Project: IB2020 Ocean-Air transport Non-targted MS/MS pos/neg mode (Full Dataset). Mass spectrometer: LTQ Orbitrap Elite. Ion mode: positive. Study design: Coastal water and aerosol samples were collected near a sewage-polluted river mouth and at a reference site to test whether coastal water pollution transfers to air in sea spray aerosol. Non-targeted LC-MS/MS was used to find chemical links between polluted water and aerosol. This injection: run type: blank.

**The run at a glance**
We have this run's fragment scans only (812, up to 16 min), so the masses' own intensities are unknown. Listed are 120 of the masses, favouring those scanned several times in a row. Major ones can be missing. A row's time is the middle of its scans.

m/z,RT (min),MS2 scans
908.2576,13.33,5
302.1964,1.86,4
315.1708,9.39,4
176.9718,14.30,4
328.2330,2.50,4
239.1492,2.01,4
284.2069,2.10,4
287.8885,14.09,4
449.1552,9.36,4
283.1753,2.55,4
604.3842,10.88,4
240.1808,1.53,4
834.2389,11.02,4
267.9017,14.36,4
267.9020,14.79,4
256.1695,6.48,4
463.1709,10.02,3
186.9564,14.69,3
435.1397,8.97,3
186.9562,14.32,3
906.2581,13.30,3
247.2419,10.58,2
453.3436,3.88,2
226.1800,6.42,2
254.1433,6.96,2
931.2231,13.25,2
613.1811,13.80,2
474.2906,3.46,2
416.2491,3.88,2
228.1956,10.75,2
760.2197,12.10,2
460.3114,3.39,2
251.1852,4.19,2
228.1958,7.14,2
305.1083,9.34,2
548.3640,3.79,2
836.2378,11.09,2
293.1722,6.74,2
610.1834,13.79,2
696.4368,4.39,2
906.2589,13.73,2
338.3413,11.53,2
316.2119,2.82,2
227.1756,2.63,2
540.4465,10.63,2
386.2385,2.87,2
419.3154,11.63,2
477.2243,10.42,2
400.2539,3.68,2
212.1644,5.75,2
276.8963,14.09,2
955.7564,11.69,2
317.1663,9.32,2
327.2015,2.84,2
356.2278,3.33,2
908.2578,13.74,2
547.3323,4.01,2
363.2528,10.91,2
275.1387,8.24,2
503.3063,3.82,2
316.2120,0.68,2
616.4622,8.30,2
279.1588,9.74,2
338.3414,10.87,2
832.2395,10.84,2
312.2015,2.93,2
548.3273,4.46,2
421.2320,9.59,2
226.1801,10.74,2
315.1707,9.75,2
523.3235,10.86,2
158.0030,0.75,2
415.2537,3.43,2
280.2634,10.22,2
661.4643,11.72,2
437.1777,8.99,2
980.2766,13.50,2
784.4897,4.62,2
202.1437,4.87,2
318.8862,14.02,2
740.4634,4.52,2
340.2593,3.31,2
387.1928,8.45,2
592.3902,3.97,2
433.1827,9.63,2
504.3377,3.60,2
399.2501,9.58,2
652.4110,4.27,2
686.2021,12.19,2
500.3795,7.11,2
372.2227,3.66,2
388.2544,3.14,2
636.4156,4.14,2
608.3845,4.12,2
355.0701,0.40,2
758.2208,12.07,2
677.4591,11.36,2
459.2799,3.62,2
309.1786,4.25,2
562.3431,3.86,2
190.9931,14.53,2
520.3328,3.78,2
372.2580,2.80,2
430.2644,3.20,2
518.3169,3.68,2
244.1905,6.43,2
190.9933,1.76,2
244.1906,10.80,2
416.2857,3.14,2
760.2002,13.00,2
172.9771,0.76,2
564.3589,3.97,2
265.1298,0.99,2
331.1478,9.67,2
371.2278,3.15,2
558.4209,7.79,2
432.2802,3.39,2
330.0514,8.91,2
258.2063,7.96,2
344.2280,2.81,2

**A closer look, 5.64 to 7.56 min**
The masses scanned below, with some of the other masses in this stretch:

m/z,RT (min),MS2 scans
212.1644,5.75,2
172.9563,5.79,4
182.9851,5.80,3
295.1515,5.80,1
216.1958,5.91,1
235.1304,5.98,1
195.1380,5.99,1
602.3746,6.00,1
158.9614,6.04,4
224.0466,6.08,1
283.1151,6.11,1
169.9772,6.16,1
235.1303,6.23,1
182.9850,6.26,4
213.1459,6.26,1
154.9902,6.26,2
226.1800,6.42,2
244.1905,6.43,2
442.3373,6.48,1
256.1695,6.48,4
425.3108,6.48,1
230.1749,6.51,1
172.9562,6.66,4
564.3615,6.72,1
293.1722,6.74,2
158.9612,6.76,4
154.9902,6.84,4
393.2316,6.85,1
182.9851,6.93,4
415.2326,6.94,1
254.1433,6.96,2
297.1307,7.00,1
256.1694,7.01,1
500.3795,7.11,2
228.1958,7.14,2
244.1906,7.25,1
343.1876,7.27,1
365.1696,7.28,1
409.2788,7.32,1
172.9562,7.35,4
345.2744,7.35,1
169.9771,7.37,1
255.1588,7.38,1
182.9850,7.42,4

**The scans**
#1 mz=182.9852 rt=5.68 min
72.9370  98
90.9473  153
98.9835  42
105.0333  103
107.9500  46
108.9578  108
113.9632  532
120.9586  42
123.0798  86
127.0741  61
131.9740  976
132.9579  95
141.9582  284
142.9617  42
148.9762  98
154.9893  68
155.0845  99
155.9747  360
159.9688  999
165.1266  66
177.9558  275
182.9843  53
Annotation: Likely inorganic or metal-containing ion. Estimated probability 0.80.

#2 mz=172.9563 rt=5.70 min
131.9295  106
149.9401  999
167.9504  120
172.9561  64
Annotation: Likely inorganic or metal-containing ion. Estimated probability 0.80.

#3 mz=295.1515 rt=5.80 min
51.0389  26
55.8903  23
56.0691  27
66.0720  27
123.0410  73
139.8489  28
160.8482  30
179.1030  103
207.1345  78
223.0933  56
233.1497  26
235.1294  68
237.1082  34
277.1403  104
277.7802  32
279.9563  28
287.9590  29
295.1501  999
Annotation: Precursor loses H2O to 277.1403, C2H4O2 to 235.1294. Tentative formulas, best first: C14H24NaO5+, score 0.47; C14H22F3O3+, score 0.13.

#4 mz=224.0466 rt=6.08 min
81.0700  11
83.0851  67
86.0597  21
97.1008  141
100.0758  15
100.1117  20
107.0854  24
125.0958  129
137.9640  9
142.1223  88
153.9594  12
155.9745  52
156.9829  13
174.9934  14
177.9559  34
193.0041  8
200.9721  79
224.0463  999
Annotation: Unassigned.

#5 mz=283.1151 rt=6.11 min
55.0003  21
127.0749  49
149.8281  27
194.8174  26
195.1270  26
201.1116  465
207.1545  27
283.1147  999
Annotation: Ion formula probably C12H20NaO6+. Estimated probability 0.66.
Peaks: 127.0749 C7H11O2+; 201.1116 C10H17O4+ (loss of C2H3NaO2); 283.1147 precursor
Chance of each structure for C12H20O6 [M+Na]+: 0.10 1,2,3-tripropanoylglycerol, CCC(=O)OCC(COC(=O)CC)OC(=O)CC; 0.90 other

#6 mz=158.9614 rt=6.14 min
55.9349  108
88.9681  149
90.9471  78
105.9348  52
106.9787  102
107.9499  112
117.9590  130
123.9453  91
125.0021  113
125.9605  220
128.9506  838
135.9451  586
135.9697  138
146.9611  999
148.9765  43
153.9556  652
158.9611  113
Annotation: Likely salt cluster ion. Estimated probability 0.80.

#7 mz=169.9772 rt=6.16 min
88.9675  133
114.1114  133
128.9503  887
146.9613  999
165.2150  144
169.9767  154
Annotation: Likely inorganic or metal-containing ion. Estimated probability 0.80.

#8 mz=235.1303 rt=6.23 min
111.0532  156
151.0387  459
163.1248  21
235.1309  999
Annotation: Ion formula probably C12H20NaO3+. A better scan would help confirm this.

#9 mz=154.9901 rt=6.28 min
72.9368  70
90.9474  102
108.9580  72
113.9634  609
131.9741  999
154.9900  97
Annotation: Likely inorganic or metal-containing ion. Estimated probability 0.80.

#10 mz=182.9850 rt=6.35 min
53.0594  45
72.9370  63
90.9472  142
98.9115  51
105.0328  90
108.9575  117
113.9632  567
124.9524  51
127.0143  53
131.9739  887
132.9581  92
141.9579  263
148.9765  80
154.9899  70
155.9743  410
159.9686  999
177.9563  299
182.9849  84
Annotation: Likely inorganic or metal-containing ion. Estimated probability 0.80.

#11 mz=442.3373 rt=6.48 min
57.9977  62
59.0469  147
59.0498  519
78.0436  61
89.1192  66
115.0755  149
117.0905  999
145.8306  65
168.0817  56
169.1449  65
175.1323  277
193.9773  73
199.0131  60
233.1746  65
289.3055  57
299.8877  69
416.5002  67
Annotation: Likely PPG (7), CC(O)COC(C)COC(C)COC(C)COC(C)COC(C)COC(C)CO (C21H44O8, [M+NH4]+). Estimated probability 0.81. Class: Organooxygen compounds. A better scan would help confirm this.
Peaks: 59.0498 C3H7O+; 115.0755 C6H11O2+; 117.0905 C6H13O2+; 175.1323 C9H19O3+; 233.1746 C12H25O4+
Chance of each structure for C21H44O8 [M+NH4]+: 0.81 PPG (7), CC(O)COC(C)COC(C)COC(C)COC(C)COC(C)COC(C)CO; 0.19 other

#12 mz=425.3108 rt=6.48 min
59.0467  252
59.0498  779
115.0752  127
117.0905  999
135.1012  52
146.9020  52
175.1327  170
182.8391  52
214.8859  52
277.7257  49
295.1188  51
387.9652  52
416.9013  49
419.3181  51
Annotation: Elutes with scan 11, and together they fit one molecule, C21H44O8, as [M+NH4]+ there and [M+H]+ here. Likely PPG (7), CC(O)COC(C)COC(C)COC(C)COC(C)COC(C)COC(C)CO (C21H44O8, [M+H]+). A better scan would help confirm this. Estimated probability 0.77.
Peaks: 59.0498 C3H7O+; 115.0752 C6H11O2+; 117.0905 C6H13O2+; 135.1012 C6H15O3+; 175.1327 C9H19O3+
Chance of each structure for C21H44O8 [M+H]+: 0.77 PPG (7), CC(O)COC(C)COC(C)COC(C)COC(C)COC(C)COC(C)CO; 0.12 CC(O)COCC(C)OCC(C)OCC(C)OCC(C)OCC(C)OCC(C)O; 0.11 other

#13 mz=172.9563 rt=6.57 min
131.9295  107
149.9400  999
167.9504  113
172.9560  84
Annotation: Likely inorganic or metal-containing ion. Estimated probability 0.80.

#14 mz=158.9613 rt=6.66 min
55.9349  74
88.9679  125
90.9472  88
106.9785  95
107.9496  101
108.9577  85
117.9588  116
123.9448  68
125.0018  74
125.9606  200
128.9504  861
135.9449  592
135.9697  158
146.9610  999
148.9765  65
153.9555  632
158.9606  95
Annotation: Likely inorganic or metal-containing ion. Estimated probability 0.80.

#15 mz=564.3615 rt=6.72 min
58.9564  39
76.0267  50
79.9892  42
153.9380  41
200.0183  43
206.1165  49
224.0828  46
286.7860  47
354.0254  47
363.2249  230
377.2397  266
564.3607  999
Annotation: Likely formula C28H51N3O7 ([M+Na]+, ion C28H51N3NaO7+). A better scan would help confirm this. Estimated probability 0.81.
Peaks: 79.9892 C4O2+•; 200.0183 C7H6NO6+; 206.1165 C12H16NO2+; 224.0828 C15H12O2+•; 363.2249 C18H32N2NaO4+; 377.2397 C19H34N2NaO4+; 564.3607 precursor

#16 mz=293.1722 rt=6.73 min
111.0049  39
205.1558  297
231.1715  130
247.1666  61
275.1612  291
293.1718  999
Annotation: Likely formula C15H26O4 ([M+Na]+, ion C15H26NaO4+). Estimated probability 0.85.
Peaks: 111.0049 C3H4NaO3+; 205.1558 C12H22NaO+ (loss of C3H4O3); 231.1715 C14H24NaO+ (loss of CH2O3); 247.1666 C14H24NaO2+ (loss of CH2O2); 275.1612 C15H24NaO3+ (loss of H2O); 293.1718 precursor

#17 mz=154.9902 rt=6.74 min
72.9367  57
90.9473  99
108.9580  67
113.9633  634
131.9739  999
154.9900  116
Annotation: Likely inorganic or metal-containing ion. Estimated probability 0.80.

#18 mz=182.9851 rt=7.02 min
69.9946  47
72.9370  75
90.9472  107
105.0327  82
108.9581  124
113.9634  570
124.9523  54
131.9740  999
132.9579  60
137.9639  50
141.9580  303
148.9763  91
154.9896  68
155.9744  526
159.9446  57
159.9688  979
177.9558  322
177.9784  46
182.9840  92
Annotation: Likely inorganic or metal-containing ion. Estimated probability 0.80.

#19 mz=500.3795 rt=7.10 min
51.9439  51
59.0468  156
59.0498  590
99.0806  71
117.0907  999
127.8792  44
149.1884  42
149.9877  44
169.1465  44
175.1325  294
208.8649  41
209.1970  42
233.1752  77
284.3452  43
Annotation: Tentatively PPG (8), CC(O)COC(C)COC(C)COC(C)COC(C)COC(C)COC(C)COC(C)CO or a related isomer (C24H50O9, [M+NH4]+). Estimated probability 0.54. Class: Organooxygen compounds. A better scan would help confirm this.
Peaks: 59.0498 C3H7O+; 99.0806 C6H11O+; 117.0907 C6H13O2+; 175.1325 C9H19O3+; 233.1752 C12H25O4+
Chance of each structure for C24H50O9 [M+NH4]+: 0.17 PPG (8), CC(O)COC(C)COC(C)COC(C)COC(C)COC(C)COC(C)COC(C)CO; 0.03 CC(O)COC(C)COC(C)COC(C)COCC(C)OCC(C)OCC(C)OCC(C)O; 0.80 other

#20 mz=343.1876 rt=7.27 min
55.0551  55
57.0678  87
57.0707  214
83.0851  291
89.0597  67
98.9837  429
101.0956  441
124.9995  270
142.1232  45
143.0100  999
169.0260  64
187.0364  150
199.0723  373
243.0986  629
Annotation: [M+H]+ of C14H31O7P; best candidate, uncertain: bis(2-butoxyethyl) 2-hydroxyethyl phosphate, CCCCOCCOP(=O)(OCCO)OCCOCCCC. Estimated probability 0.62. Class: Organic phosphoric acids and derivatives.
Peaks: 57.0707 C4H9+; 83.0851 C6H11+; 89.0597 C4H9O2+; 98.9837 H4O4P+; 101.0956 C6H13O+; 124.9995 C2H6O4P+; 143.0100 C2H8O5P+; 169.0260 C4H10O5P+; 187.0364 C4H12O6P+; 199.0723 C6H16O5P+; 243.0986 C8H20O6P+
Chance of each structure for C14H31O7P [M+H]+: 0.62 bis(2-butoxyethyl) 2-hydroxyethyl phosphate, CCCCOCCOP(=O)(OCCO)OCCOCCCC; 0.05 CCCCOCCOCCOP(=O)(O)OCCOCCCC (in silico); 0.33 other

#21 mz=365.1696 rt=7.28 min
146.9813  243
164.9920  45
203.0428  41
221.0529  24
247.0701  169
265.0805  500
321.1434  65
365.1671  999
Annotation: Elutes with scan 20, and together they fit one molecule, C14H31O7P, as [M+H]+ there and [M+Na]+ here. Likely bis(2-butoxyethyl) 2-hydroxyethyl phosphate, CCCCOCCOP(=O)(OCCO)OCCOCCCC (C14H31O7P, [M+Na]+). Estimated probability 0.73. Class: Organic phosphoric acids and derivatives.
Peaks: 146.9813 C2H5NaO4P+; 164.9920 C2H7NaO5P+; 247.0701 C8H17NaO5P+; 265.0805 C8H19NaO6P+; 321.1434 C12H27NaO6P+ (loss of C2H4O); 365.1671 precursor
Chance of each structure for C14H31O7P [M+Na]+: 0.73 bis(2-butoxyethyl) 2-hydroxyethyl phosphate, CCCCOCCOP(=O)(OCCO)OCCOCCCC; 0.27 other

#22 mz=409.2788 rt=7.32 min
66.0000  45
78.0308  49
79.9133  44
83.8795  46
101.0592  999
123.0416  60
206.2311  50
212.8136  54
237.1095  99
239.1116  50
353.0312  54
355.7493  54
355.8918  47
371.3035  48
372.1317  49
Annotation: Ion formula C20H41O8+; adduct and structure open. A better scan would help confirm this. Estimated probability 0.91.
Peaks: 101.0592 C5H9O2+; 239.1116 C9H19O7+
Chance of each structure for C20H40O8 [M+H]+: 0.09 CC(=O)OCC(C)OCC(C)OCC(C)OCC(C)OCC(C)OCC(C)O (in silico); 0.06 CC(=O)OC(C)COC(C)COC(C)COC(C)COC(C)COC(C)CO (in silico); 0.85 other

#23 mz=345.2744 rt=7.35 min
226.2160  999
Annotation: Ion formula probably C18H37N2O4+. Estimated probability 0.61. Class: Carboxylic acids and derivatives.
Peaks: 226.2160 C14H28NO+
Chance of each structure for C18H36N2O4 [M+H]+: 0.34 CCCCCCCCCCCC(=O)NCCN(CCO)CC(=O)O; 0.66 other

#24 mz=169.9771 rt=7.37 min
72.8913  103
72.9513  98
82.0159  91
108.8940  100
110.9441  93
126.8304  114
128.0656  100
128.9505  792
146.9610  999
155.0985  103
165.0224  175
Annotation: Likely inorganic or metal-containing ion. A better scan would help confirm this. Estimated probability 0.78.

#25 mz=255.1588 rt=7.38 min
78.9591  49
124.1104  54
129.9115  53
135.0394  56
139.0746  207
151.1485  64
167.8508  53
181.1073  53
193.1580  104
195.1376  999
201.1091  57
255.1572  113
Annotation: Likely formula C14H22O4 ([M+H]+, ion C14H23O4+). Estimated probability 0.85.
Peaks: 139.0746 C8H11O2+; 151.1485 C11H19+; 193.1580 C13H21O+ (loss of CH2O3); 195.1376 C12H19O2+ (loss of C2H4O2); 255.1572 precursor

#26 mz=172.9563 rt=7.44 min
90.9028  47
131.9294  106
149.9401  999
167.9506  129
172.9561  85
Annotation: Likely inorganic or metal-containing ion. Estimated probability 0.80.

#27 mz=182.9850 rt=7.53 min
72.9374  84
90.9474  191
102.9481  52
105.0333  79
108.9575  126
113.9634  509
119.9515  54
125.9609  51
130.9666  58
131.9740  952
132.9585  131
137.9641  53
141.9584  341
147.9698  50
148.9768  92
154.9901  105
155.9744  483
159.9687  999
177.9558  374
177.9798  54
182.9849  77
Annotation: Likely inorganic or metal-containing ion. Estimated probability 0.80.

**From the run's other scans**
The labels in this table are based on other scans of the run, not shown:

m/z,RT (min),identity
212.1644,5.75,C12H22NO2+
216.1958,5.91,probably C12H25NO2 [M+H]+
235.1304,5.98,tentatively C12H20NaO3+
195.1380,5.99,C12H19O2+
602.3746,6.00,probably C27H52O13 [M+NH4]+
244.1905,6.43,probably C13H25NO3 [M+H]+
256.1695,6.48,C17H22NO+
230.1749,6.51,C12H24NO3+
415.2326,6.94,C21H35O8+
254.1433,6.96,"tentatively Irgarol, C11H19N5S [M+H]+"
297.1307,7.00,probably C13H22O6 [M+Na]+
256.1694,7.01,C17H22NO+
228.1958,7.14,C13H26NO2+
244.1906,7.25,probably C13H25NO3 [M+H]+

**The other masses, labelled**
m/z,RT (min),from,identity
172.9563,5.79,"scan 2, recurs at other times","probably an inorganic or metal-containing ion (perhaps background, or a peak's tail)"
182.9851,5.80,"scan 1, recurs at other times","probably an inorganic or metal-containing ion (perhaps background, or a peak's tail)"
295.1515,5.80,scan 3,unassigned
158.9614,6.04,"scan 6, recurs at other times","probably a salt cluster ion (perhaps background, or a peak's tail)"
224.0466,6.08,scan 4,unassigned
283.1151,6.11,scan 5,tentatively C12H20NaO6+
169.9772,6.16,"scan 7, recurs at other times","probably an inorganic or metal-containing ion (perhaps background, or a peak's tail)"
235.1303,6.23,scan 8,tentatively C12H20NaO3+
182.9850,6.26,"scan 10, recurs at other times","probably an inorganic or metal-containing ion (perhaps background, or a peak's tail)"
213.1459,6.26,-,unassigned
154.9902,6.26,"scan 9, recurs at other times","probably an inorganic or metal-containing ion (perhaps background, or a peak's tail)"
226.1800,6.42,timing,probably [M+H-H2O]+ of the molecule that gives 244.1905 (C13H25NO3)
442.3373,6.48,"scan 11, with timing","probably [M+NH4]+ of the molecule that gives 425.3108 (likely PPG (7)), usually a lab contaminant"
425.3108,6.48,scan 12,"likely PPG (7), C21H44O8 [M+H]+, usually a lab contaminant"
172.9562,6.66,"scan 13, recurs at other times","probably an inorganic or metal-containing ion (perhaps background, or a peak's tail)"
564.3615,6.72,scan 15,probably C28H51N3O7 [M+Na]+
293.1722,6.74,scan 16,probably C15H26O4 [M+Na]+
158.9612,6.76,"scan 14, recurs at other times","probably an inorganic or metal-containing ion (perhaps background, or a peak's tail)"
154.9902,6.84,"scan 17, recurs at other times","probably an inorganic or metal-containing ion (perhaps background, or a peak's tail)"
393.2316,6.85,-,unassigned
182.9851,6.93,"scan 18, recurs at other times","probably an inorganic or metal-containing ion (perhaps background, or a peak's tail)"
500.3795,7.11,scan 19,"tentatively PPG (8) or an isomer, C24H50O9 [M+NH4]+, usually a lab contaminant"
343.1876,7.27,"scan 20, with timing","probably [M+H]+ of the molecule that gives 365.1696 (likely bis(2-butoxyethyl) 2-hydroxyethyl phosphate), usually a lab contaminant"
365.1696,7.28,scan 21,"likely bis(2-butoxyethyl) 2-hydroxyethyl phosphate, C14H31O7P [M+Na]+, usually a lab contaminant"
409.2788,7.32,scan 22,probably C20H41O8+
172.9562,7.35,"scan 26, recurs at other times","probably an inorganic or metal-containing ion (perhaps background, or a peak's tail)"
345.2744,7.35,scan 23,tentatively C18H37N2O4+
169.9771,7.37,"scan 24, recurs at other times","probably an inorganic or metal-containing ion (perhaps background, or a peak's tail)"
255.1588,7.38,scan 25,probably C14H22O4 [M+H]+
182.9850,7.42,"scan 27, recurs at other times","probably an inorganic or metal-containing ion (perhaps background, or a peak's tail)"

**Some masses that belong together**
- At 6.43 min, 2 masses probably come from one molecule, C13H25NO3: 244.1905 [M+H]+ and 226.1800 [M+H-H2O]+.
- At 6.48 min, 2 masses probably come from one molecule, likely PPG (7) (C21H44O8), usually a lab contaminant: 425.3108 [M+H]+ and 442.3373 [M+NH4]+.
- At 7.28 min, 2 masses probably come from one molecule, likely bis(2-butoxyethyl) 2-hydroxyethyl phosphate (C14H31O7P), usually a lab contaminant: 365.1696 [M+Na]+ and 343.1876 [M+H]+.